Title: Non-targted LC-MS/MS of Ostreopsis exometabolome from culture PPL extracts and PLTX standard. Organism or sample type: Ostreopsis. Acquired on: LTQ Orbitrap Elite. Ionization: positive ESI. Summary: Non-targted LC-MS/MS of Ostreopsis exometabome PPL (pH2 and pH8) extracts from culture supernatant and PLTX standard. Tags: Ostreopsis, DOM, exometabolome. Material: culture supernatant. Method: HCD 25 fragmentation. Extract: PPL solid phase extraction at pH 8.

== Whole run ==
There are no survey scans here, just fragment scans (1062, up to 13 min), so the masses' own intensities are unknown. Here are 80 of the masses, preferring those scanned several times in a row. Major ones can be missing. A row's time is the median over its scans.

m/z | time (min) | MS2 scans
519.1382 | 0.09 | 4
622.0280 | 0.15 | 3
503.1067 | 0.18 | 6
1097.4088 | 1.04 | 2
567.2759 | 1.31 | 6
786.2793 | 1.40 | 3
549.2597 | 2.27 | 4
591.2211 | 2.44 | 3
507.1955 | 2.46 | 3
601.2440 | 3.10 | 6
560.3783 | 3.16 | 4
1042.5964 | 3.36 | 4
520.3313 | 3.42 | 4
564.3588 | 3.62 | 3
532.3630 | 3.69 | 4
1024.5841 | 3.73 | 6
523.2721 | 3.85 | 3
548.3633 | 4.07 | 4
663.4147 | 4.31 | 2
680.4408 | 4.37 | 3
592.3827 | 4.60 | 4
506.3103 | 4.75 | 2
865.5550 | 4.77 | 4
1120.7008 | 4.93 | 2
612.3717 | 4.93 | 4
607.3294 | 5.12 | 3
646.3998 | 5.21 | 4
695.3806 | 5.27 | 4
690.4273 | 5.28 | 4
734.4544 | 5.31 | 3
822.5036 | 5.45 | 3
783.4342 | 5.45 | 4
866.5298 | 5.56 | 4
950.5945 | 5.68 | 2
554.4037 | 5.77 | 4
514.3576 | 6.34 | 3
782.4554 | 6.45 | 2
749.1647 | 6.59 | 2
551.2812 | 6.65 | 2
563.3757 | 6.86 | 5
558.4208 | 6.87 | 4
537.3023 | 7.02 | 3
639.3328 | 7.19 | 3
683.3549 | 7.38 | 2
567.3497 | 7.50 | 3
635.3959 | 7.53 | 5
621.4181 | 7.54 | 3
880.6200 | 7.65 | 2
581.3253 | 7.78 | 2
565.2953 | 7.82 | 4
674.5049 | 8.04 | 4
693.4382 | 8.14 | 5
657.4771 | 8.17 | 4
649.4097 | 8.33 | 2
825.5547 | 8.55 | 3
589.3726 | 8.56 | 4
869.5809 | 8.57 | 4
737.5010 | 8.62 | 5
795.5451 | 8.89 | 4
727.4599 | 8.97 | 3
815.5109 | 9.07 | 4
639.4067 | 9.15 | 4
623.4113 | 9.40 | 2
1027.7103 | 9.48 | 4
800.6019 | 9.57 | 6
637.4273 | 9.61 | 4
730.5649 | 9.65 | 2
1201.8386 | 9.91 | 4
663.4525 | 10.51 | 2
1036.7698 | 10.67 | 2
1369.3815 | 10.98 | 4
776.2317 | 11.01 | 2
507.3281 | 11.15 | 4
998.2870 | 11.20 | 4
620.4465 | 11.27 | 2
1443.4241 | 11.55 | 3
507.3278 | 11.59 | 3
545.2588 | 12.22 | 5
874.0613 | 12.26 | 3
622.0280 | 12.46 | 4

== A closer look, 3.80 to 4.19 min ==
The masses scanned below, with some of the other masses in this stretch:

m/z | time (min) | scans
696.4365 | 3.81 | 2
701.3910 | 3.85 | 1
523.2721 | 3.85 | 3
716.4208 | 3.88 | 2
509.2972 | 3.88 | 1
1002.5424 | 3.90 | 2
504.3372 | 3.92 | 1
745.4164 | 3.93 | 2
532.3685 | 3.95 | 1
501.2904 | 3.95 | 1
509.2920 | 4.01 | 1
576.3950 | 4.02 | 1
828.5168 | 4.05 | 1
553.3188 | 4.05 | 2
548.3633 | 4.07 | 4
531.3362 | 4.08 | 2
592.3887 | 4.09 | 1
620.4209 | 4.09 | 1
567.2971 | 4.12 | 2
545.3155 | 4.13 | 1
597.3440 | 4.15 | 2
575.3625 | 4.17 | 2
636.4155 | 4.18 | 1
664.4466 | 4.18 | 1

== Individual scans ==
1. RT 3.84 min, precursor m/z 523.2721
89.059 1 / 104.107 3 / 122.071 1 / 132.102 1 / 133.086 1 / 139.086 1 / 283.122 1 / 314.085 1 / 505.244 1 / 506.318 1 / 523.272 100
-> Small ions: 139.086 C7H11N2O+, 132.102 C6H14NO2+, 122.071 C6H8N3+, 104.107 C5H14NO+, 89.059 C4H9O2+. Formula: undetermined. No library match.

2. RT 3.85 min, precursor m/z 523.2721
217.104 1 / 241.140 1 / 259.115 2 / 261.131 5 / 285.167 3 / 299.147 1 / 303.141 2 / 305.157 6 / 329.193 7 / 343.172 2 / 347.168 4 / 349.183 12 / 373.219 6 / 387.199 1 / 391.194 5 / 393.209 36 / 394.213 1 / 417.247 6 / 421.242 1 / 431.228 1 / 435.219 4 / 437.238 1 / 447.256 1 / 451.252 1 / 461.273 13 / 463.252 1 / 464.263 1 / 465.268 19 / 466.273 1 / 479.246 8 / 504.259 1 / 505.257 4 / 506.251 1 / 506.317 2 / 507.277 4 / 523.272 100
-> Ranked ion formulas (unconfirmed): C28H43O7S+, score 0.72. The first would be C28H42O7S as [M+H]+. Under C28H43O7S+: assigned product ions: 479.246 C26H39O6S+, 465.268 C26H41O5S+, 463.252 C26H39O5S+, 461.273 C27H41O4S+, 435.219 C24H35O5S+, 417.247 C25H37O3S+, 393.209 C22H33O4S+, 391.194 C22H31O4S+, 373.219 C23H33O2S+, 349.183 C20H29O3S+, 347.168 C20H27O3S+, 343.172 C21H27O2S+, 329.193 C21H29OS+, 305.157 C18H25O2S+, 303.141 C18H23O2S+, 285.167 C19H25S+, 261.131 C16H21OS+, 259.115 C16H19OS+. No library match.

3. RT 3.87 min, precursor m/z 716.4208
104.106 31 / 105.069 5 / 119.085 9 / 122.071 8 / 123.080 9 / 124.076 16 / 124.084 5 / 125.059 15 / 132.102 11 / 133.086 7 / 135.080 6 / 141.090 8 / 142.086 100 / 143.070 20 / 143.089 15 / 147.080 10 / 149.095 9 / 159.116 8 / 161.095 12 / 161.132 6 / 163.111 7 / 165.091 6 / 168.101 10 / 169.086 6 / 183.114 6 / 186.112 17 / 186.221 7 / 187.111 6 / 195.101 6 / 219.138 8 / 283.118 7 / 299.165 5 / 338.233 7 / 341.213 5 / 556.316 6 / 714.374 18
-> Small ions: 163.111 C11H15O+, 161.132 C12H17+, 159.116 C12H15+, 142.086 C7H12NO2+, 132.102 C6H14NO2+, 124.076 C7H10NO+, 122.071 C6H8N3+, 119.085 C9H11+, 104.106 C5H14NO+. Ranked ion formulas (unconfirmed): C36H62NO13+, score 0.46. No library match.

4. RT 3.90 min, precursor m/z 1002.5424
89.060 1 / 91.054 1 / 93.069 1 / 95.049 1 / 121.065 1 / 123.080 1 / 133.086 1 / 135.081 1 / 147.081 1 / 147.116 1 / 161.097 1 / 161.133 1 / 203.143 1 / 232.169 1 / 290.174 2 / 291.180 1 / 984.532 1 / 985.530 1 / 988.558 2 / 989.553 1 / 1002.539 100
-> Neutral losses: H2O to 984.532. Small ions: 161.133 C12H17+, 147.116 C11H15+, 135.081 C9H11O+, 123.080 C8H11O+, 121.065 C8H9O+, 95.049 C6H7O+, 93.069 C7H9+, 91.054 C7H7+, 89.060 C4H9O2+. Formula: undetermined. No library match.

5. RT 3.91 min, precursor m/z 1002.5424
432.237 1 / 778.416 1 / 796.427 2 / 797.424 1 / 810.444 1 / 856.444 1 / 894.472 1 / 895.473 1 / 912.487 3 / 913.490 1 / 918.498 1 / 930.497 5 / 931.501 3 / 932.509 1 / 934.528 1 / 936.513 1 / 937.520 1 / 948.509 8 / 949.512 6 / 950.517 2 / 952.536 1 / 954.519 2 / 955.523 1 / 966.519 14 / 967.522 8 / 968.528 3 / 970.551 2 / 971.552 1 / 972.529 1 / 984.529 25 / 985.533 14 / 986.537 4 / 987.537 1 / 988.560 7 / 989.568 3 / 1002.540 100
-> Tentative composition C53H80NO17+. Confidence 0.51.
Peak formulas, by exact mass: 432.237: C24H34NO6+; 778.416: C44H60NO11+; 796.427: C44H62NO12+; 856.444: C46H66NO14+; 912.487: C53H70NO12+; 913.490: C50H73O15+ (C3H7NO2 lost); 930.497: C53H72NO13+; 931.501: C50H75O16+ (C3H5NO lost); 936.513: C52H74NO14+; 948.509: C53H74NO14+ (3 H2O lost); 949.512: C50H77O17+ (C3H3N lost); 954.519: C52H76NO15+ (CH4O2 lost); 966.519: C53H76NO15+ (2 H2O lost); 967.522: C53H77NO15+•; 972.529: C52H78NO16+ (CH2O lost); 984.529: C53H78NO16+ (H2O lost); 985.533: C53H79NO16+•; 1002.540: C53H80NO17+ precursor

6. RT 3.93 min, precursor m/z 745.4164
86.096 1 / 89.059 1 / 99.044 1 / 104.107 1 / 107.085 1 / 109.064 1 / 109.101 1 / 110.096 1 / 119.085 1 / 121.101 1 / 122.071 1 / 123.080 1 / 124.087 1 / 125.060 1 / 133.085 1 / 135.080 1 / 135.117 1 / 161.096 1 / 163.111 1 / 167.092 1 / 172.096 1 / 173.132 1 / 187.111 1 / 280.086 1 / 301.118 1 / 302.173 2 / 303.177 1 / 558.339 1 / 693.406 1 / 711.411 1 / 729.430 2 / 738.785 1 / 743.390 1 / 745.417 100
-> Small ions: 173.132 C13H17+, 135.117 C10H15+, 125.060 C7H9O2+, 124.087 C6H10N3+, 122.071 C6H8N3+, 121.101 C9H13+, 119.085 C9H11+, 110.096 C7H12N+, 109.101 C8H13+, 107.085 C8H11+, 104.107 C5H14NO+, 89.059 C4H9O2+, 86.096 C5H12N+. Formula: undetermined. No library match.

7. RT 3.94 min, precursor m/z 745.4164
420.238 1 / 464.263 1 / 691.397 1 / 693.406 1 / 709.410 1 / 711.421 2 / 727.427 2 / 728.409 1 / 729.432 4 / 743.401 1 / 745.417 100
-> Tentative composition C32H66NaO17+. Another ion of the same compound would help confirm this.

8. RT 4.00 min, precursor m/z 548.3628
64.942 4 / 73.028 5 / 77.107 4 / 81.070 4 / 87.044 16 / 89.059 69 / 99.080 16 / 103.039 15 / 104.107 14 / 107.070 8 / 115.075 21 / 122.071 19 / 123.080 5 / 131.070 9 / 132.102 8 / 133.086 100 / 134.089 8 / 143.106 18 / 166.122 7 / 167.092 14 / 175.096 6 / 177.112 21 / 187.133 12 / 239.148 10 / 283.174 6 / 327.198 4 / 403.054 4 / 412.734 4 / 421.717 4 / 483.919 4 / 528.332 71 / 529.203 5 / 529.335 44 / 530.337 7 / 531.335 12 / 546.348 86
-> C24H54NO12+; most likely C24H50O12 as [M+NH4]+. No structure assigned. Confidence 0.97. Likely class: Organooxygen compounds.
Peak formulas, by exact mass: 73.028: C3H5O2+; 87.044: C4H7O2+; 89.059: C4H9O2+; 99.080: C6H11O+; 103.039: C4H7O3+; 107.070: C4H11O3+; 115.075: C6H11O2+; 123.080: C8H11O+; 131.070: C6H11O3+; 143.106: C8H15O2+; 166.122: C10H16NO+; 175.096: C8H15O4+; 177.112: C8H17O4+; 187.133: C10H19O3+; 239.148: C10H23O6+; 283.174: C12H27O7+; 531.335: C24H51O12+ (NH3 lost)

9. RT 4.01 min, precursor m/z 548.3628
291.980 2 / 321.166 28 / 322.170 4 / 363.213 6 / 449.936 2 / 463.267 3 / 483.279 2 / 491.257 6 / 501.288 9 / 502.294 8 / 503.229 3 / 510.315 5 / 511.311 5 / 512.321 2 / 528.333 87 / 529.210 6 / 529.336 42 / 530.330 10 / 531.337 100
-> The ion is C24H54NO12+. This scan alone may not settle the call.

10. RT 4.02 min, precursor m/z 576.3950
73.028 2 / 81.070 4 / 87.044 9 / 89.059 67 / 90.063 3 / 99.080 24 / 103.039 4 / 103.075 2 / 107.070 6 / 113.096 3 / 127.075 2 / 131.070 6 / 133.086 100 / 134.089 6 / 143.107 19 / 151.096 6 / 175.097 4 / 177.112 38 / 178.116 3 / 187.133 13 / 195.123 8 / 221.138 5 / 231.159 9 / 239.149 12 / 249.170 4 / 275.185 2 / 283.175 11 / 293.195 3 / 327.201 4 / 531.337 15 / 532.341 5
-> Tentative composition C26H58NO12+. Confidence 0.56.
Peak formulas, by exact mass: 81.070: C6H9+; 87.044: C4H7O2+; 89.059: C4H9O2+; 99.080: C6H11O+; 107.070: C4H11O3+; 131.070: C6H11O3+; 143.107: C8H15O2+; 151.096: C6H15O4+; 175.097: C8H15O4+; 177.112: C8H17O4+; 187.133: C10H19O3+; 195.123: C8H19O5+; 221.138: C10H21O5+; 231.159: C12H23O4+; 239.149: C10H23O6+; 283.175: C12H27O7+; 327.201: C14H31O8+; 531.337: C24H51O12+ (C2H7N lost)

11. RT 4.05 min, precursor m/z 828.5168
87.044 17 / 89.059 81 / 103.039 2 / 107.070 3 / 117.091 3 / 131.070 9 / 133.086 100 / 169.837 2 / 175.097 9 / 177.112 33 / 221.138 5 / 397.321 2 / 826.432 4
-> [M+NH4]+ of C36H74O19; best candidate, uncertain: OCCOCCOCCOCCOCCOCCOCCOCCOCCOCCOCCOCCOCCOCCOCCOCCOCCOCCO. Confidence 0.69. Likely class: Organooxygen compounds.
Chance of each structure for C36H74O19 [M+NH4]+: OCCOCCOCCOCCOCCOCCOCCOCCOCCOCCOCCOCCOCCOCCOCCOCCOCCOCCO: 0.69; none of these: 0.31
Peak formulas, by exact mass: 87.044: C4H7O2+; 89.059: C4H9O2+; 131.070: C6H11O3+; 175.097: C8H15O4+; 177.112: C8H17O4+; 221.138: C10H21O5+

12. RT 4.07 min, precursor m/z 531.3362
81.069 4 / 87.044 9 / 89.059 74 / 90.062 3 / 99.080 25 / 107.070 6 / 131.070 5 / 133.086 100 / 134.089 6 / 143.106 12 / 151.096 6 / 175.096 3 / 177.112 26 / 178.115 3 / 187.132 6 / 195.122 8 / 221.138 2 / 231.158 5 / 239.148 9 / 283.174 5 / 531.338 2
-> Appears at about the same time as scan 8, and together they fit one molecule, C24H50O12, as [M+NH4]+ there and [M+H]+ here. So this ion is probably C24H51O12+.
Peak formulas, by exact mass: 81.069: C6H9+; 87.044: C4H7O2+; 89.059: C4H9O2+; 99.080: C6H11O+; 107.070: C4H11O3+; 131.070: C6H11O3+; 143.106: C8H15O2+; 151.096: C6H15O4+; 177.112: C8H17O4+; 187.132: C10H19O3+; 195.122: C8H19O5+; 231.158: C12H23O4+; 239.148: C10H23O6+; 283.174: C12H27O7+; 531.338: C24H51O12+ precursor

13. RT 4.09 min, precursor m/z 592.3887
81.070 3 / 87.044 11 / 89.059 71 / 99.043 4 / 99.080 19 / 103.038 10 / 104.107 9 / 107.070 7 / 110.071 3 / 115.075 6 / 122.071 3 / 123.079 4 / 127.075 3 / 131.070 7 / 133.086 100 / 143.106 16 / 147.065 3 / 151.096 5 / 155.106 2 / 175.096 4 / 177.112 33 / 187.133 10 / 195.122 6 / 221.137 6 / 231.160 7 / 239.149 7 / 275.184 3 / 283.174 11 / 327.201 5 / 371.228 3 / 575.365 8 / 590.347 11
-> C26H58NO13+; most likely C26H54O13 as [M+NH4]+. No structure assigned. Confidence 0.96.
Peak formulas, by exact mass: 87.044: C4H7O2+; 89.059: C4H9O2+; 99.080: C6H11O+; 103.038: C4H7O3+; 107.070: C4H11O3+; 115.075: C6H11O2+; 131.070: C6H11O3+; 143.106: C8H15O2+; 151.096: C6H15O4+; 177.112: C8H17O4+; 187.133: C10H19O3+; 195.122: C8H19O5+; 221.137: C10H21O5+; 231.160: C12H23O4+; 239.149: C10H23O6+; 283.174: C12H27O7+; 327.201: C14H31O8+; 575.365: C26H55O13+ (NH3 lost)

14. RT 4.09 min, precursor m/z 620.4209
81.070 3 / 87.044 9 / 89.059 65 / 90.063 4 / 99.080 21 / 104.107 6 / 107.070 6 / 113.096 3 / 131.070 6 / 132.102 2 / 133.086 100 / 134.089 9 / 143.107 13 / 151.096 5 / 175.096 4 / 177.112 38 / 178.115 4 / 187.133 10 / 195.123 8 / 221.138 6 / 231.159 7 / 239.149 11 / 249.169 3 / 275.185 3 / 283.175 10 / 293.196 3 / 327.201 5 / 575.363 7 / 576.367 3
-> C28H62NO13+; most likely C28H58O13 as [M+NH4]+. No structure assigned. Confidence 0.92.
Chance of each structure for C28H58O13 [M+NH4]+: CCCCOCCOCCOCCOCCOCCOCCOCCOCCOCCOCCOCCOCCO: 0.10; OCCOCCOCCOCCOCCOCCCCOCCCCOCCOCCOCCOCCOCCO: 0.04; none of these: 0.86
Peak formulas, by exact mass: 87.044: C4H7O2+; 89.059: C4H9O2+; 99.080: C6H11O+; 107.070: C4H11O3+; 131.070: C6H11O3+; 143.107: C8H15O2+; 151.096: C6H15O4+; 175.096: C8H15O4+; 177.112: C8H17O4+; 187.133: C10H19O3+; 195.123: C8H19O5+; 221.138: C10H21O5+; 231.159: C12H23O4+; 239.149: C10H23O6+; 283.175: C12H27O7+; 327.201: C14H31O8+; 575.363: C26H55O13+ (C2H7N lost)

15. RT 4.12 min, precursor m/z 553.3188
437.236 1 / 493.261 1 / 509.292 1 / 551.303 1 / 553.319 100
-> Comes out with scan 8, and the two masses fit one molecule, C24H50O12, as [M+NH4]+ there and [M+Na]+ here. The ion is then C24H50NaO12+.
Peak formulas, by exact mass: 437.236: C18H38NaO10+; 493.261: C21H42NaO11+ (C3H8O lost); 509.292: C22H46NaO11+ (C2H4O lost); 553.319: C24H50NaO12+ precursor

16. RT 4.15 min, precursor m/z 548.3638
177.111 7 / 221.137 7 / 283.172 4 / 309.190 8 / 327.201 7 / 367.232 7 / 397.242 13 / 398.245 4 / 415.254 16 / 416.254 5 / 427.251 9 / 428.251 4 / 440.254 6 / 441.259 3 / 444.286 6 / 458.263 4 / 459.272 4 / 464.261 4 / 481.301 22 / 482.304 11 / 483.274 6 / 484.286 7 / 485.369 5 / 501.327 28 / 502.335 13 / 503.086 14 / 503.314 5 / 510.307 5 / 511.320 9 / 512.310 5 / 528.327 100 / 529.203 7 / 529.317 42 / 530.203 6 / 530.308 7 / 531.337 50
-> The ion is C24H54NO12+. This scan alone may not settle the call. Much of the strong signal is not assigned to this ion.

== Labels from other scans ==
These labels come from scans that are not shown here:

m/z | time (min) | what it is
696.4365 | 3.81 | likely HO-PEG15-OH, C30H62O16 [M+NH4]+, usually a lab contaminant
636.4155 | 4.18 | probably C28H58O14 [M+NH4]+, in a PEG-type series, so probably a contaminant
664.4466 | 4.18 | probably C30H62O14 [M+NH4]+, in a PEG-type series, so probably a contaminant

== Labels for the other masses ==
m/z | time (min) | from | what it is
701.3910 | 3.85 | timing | probably [M+Na]+ of the molecule that gives 696.4365 (likely HO-PEG15-OH), usually a lab contaminant
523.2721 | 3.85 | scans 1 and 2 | unknown
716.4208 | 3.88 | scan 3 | unknown
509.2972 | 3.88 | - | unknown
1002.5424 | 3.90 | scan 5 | tentatively C53H80NO17+
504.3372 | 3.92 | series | likely a PEG-type polymer or detergent, in a series with steps of C2H4O
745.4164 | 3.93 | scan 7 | tentatively C32H66NaO17+, in a PEG-type series, so probably a contaminant
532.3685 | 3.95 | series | likely a PEG-type polymer or detergent, in a series with steps of C2H4O
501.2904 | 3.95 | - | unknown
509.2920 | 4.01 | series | likely a PEG-type polymer or detergent, in a series with steps of C2H4O
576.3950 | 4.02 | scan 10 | tentatively C26H58NO12+, in a PEG-type series, so probably a contaminant
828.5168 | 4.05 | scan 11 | tentatively OCCOCCOCCOCCOCCOCCOCCOCCOCCOCCOCCOCCOCCOCCOCCOCCOCCOCCO, C36H74O19 [M+NH4]+, usually a lab contaminant
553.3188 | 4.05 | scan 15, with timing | probably [M+Na]+ of the molecule that gives 548.3633 (C24H50O12), in a PEG-type series, so probably a contaminant
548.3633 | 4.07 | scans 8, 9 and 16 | probably C24H50O12 [M+NH4]+, in a PEG-type series, so probably a contaminant
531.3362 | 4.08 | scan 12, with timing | probably [M+H]+ of the molecule that gives 548.3633 (C24H50O12), in a PEG-type series, so probably a contaminant
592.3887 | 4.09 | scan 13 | probably C26H54O13 [M+NH4]+, in a PEG-type series, so probably a contaminant
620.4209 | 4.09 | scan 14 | probably C28H58O13 [M+NH4]+, in a PEG-type series, so probably a contaminant
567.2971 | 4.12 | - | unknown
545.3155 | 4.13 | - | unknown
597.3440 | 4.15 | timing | probably [M+Na]+ of the molecule that gives 592.3887 (C26H54O13), in a PEG-type series, so probably a contaminant
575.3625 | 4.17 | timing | probably [M+H]+ of the molecule that gives 592.3887 (C26H54O13), in a PEG-type series, so probably a contaminant

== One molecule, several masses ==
- At 3.81 min, 2 masses probably come from one molecule, likely HO-PEG15-OH (C30H62O16), usually a lab contaminant: 696.4365 [M+NH4]+ and 701.3910 [M+Na]+.
- At 4.07 min, 3 masses probably come from one molecule, C24H50O12, in a PEG-type series, so probably a contaminant: 548.3633 [M+NH4]+, 531.3362 [M+H]+ and 553.3188 [M+Na]+.
- At 4.09 min, 3 masses probably come from one molecule, C26H54O13, in a PEG-type series, so probably a contaminant: 592.3887 [M+NH4]+, 575.3625 [M+H]+ and 597.3440 [M+Na]+.